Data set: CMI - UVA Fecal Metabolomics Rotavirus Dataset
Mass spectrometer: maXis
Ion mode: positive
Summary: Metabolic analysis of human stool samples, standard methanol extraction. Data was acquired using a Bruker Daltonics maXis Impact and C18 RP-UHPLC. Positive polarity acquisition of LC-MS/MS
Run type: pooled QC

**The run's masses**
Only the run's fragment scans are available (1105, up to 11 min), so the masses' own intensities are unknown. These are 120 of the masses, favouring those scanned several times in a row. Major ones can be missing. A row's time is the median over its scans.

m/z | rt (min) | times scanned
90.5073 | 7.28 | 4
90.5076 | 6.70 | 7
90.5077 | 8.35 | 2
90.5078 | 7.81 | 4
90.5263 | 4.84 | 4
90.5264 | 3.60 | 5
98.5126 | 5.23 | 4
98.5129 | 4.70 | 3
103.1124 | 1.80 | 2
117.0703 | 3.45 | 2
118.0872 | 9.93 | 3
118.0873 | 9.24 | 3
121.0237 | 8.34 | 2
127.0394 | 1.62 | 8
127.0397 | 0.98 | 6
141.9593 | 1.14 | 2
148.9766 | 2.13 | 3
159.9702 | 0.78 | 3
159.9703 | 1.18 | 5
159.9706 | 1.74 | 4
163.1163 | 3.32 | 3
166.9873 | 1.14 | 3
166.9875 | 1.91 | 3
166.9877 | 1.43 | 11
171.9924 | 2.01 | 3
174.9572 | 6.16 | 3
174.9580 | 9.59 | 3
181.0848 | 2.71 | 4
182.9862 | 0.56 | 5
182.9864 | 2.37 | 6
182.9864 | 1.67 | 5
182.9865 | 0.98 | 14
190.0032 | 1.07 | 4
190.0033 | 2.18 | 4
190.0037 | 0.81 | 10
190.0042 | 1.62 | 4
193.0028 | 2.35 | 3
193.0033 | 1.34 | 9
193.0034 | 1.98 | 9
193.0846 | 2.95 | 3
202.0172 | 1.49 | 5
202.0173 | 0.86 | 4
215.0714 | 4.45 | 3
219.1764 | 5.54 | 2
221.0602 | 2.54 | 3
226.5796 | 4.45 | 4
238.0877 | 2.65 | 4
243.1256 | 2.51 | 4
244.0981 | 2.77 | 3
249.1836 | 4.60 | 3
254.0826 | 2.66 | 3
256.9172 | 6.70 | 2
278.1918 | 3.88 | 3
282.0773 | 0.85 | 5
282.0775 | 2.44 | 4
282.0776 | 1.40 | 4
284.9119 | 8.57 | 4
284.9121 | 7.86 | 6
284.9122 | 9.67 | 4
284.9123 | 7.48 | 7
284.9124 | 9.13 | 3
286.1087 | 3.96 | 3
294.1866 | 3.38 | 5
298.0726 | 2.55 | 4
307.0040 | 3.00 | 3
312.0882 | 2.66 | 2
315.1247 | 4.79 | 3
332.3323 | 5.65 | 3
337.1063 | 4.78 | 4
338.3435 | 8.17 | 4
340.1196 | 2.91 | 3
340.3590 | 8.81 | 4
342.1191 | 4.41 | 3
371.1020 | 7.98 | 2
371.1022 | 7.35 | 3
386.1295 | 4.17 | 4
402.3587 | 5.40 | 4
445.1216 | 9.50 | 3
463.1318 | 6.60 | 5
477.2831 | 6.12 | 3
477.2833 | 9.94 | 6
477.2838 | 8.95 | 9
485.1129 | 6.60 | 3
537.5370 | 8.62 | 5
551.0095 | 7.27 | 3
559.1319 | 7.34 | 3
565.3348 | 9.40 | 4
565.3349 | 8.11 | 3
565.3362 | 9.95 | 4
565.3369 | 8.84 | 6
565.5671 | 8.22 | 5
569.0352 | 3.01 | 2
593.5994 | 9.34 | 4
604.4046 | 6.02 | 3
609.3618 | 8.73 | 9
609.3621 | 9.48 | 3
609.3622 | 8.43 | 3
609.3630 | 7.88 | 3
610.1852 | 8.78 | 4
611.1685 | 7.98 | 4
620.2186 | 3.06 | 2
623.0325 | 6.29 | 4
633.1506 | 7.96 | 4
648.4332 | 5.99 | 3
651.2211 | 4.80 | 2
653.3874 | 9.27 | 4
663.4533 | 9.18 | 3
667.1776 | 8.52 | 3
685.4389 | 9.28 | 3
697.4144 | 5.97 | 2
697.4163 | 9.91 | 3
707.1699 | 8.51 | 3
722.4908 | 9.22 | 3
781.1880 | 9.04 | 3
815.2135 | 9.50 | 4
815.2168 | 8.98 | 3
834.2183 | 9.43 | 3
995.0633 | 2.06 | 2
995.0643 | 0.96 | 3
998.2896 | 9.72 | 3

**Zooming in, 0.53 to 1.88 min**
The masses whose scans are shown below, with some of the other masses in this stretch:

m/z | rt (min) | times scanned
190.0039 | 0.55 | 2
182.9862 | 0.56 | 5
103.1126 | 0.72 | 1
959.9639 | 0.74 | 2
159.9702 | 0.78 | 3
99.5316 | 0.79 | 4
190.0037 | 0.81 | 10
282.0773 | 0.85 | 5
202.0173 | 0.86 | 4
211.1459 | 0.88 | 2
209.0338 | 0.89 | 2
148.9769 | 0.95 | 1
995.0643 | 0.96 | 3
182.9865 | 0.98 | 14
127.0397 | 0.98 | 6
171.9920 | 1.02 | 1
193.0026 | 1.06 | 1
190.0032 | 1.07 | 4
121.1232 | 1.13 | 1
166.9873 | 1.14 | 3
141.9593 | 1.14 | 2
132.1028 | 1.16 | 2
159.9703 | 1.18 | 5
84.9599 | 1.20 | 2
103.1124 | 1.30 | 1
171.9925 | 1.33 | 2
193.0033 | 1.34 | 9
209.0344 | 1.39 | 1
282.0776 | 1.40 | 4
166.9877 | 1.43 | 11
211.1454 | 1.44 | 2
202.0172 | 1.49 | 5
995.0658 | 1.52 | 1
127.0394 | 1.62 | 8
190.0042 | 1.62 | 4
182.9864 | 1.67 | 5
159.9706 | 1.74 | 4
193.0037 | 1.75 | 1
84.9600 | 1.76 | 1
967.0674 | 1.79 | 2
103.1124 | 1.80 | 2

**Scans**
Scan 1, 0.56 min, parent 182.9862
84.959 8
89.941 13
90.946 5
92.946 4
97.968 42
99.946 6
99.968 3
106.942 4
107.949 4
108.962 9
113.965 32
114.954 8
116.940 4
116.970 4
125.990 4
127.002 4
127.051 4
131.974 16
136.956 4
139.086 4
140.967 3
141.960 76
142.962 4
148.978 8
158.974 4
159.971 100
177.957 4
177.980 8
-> Reads as inorganic or metal-containing ion.

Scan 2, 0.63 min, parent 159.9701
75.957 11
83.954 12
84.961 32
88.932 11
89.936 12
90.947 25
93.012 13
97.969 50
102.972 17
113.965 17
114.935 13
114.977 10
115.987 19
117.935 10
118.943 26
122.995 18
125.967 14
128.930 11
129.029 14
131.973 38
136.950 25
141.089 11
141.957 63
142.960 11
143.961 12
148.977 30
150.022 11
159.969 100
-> Reads as inorganic or metal-containing ion.

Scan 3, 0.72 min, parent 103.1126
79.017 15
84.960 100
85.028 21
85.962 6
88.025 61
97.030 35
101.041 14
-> Likely formula C6H14O ([M+H]+, ion C6H15O+). Some main peaks are unassigned, so the spectrum may be mixed.

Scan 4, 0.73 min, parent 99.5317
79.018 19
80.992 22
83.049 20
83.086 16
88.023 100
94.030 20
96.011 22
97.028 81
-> Formula: undetermined. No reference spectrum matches.

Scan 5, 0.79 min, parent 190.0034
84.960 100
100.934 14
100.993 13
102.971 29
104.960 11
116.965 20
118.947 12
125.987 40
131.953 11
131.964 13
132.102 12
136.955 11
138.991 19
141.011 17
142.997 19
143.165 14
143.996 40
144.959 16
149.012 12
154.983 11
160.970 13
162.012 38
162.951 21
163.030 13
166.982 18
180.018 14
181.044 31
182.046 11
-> Reads as inorganic or metal-containing ion. This scan alone may not settle the call.

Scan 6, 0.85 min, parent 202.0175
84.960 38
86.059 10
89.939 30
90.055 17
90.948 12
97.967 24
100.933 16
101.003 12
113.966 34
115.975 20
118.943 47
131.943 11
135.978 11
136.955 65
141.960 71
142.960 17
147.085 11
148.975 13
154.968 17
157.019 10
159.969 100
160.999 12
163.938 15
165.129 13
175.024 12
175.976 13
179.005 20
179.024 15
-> Reads as inorganic or metal-containing ion.

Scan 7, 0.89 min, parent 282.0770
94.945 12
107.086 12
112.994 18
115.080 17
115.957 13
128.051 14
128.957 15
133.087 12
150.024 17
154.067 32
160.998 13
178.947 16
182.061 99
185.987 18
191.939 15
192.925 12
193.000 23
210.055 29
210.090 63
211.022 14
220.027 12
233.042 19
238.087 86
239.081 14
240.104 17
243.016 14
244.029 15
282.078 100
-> Likely formula C16H11NO4 ([M+H]+, ion C16H12NO4+). Some main peaks are unassigned, so the spectrum may be mixed.

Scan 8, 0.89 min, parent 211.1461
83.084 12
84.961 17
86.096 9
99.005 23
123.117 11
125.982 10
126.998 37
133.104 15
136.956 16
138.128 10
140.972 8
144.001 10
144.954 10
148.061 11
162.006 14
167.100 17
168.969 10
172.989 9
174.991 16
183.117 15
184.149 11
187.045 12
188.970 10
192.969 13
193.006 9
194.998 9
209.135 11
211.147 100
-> Formula: undetermined. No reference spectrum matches.

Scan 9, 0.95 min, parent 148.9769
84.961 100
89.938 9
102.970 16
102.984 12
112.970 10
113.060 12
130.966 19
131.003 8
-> Likely iron adduct ion: FeC2H7NO3+.

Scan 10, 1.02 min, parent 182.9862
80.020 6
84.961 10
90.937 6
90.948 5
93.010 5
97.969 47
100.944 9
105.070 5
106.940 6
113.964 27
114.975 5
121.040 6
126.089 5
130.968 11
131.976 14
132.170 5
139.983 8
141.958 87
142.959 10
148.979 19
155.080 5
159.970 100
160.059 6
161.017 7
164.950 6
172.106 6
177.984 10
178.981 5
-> Reads as inorganic or metal-containing ion.

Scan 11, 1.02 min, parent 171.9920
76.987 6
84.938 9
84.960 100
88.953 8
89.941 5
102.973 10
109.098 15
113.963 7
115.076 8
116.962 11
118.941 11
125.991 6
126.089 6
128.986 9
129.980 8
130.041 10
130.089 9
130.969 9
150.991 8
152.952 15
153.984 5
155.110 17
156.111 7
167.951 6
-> Reads as inorganic or metal-containing ion.

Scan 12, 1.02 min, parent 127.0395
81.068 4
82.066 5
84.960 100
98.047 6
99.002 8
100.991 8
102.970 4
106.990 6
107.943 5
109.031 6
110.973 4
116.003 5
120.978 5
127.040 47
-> Ion formula probably C6H7O3+. Some main peaks are unassigned, so the spectrum may be mixed.

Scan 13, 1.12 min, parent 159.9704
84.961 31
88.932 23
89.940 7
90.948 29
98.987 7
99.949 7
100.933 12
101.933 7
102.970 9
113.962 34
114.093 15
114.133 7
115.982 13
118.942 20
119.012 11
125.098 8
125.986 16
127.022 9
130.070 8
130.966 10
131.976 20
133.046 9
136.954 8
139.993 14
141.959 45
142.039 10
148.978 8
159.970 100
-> Ion formula probably C4H2NO4S+.

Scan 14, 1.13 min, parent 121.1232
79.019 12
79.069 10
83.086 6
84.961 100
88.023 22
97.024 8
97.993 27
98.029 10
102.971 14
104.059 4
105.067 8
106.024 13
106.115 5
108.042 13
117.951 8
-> The ion is C6H17O2+. This ion alone may not settle the call. Some main peaks are unassigned, so the spectrum may be mixed.

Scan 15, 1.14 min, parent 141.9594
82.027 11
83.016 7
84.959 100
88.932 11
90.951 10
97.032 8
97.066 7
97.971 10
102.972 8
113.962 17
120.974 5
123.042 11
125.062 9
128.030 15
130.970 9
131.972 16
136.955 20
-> Reads as inorganic or metal-containing ion.

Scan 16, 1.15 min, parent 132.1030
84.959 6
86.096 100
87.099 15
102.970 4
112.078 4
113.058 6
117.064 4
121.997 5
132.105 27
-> Tentatively Leucine, CC(C)CC(N)C(=O)O or a related isomer (C6H13NO2, [M+H]+). Likely class: Carboxylic acids and derivatives. This scan alone may not settle the call.
Peak assignments: 86.096: C5H12N+ (CH2O2 lost)

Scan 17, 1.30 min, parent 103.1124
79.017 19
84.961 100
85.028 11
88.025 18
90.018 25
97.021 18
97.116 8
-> The ion is C6H15O+. This scan alone may not settle the call. Some main peaks are unassigned, so the spectrum may be mixed.

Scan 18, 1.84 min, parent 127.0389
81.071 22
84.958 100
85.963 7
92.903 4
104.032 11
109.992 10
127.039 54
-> Ion formula probably C6H7O3+. This scan alone may not settle the call. Some main peaks are unassigned, so the spectrum may be mixed.

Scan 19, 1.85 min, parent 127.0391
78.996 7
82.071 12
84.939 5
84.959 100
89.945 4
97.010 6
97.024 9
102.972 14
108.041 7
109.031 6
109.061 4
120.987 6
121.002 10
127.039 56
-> Ion formula probably C6H7O3+. This scan alone may not settle the call. Some main peaks are unassigned, so the spectrum may be mixed.

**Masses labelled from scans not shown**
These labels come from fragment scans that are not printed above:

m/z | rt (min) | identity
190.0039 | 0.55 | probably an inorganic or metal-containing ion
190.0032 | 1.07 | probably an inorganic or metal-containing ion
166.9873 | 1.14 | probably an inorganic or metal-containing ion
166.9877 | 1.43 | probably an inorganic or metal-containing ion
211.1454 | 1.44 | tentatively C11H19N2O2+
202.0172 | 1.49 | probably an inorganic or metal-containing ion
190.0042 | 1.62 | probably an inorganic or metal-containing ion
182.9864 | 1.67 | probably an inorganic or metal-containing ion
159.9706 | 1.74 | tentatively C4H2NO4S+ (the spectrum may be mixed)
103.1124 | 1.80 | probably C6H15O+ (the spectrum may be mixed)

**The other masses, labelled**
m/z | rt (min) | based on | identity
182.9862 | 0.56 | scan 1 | probably an inorganic or metal-containing ion
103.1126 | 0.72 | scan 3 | probably C6H14O [M+H]+ (the spectrum may be mixed)
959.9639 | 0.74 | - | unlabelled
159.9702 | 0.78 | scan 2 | probably an inorganic or metal-containing ion
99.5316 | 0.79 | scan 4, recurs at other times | unlabelled (perhaps background, or a peak's tail)
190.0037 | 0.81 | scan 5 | probably an inorganic or metal-containing ion
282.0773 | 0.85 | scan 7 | probably C16H11NO4 [M+H]+ (the spectrum may be mixed)
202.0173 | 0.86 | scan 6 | probably an inorganic or metal-containing ion
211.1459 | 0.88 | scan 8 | unlabelled
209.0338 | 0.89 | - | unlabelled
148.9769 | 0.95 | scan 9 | probably an iron adduct ion
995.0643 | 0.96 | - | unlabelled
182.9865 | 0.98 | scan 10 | probably an inorganic or metal-containing ion
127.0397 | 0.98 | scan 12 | tentatively C6H7O3+ (the spectrum may be mixed)
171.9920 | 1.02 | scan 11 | probably an inorganic or metal-containing ion
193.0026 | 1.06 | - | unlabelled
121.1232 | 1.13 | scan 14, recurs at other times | probably C6H17O2+ (the spectrum may be mixed) (perhaps background, or a peak's tail)
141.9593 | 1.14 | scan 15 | probably an inorganic or metal-containing ion
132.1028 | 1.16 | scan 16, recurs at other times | tentatively Leucine or an isomer, C6H13NO2 [M+H]+ (perhaps background, or a peak's tail)
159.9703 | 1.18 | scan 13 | tentatively C4H2NO4S+
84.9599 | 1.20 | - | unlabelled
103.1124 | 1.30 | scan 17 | probably C6H15O+ (the spectrum may be mixed)
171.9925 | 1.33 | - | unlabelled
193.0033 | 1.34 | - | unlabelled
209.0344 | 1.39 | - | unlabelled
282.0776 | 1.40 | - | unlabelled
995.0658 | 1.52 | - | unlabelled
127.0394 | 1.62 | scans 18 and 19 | tentatively C6H7O3+ (the spectrum may be mixed)
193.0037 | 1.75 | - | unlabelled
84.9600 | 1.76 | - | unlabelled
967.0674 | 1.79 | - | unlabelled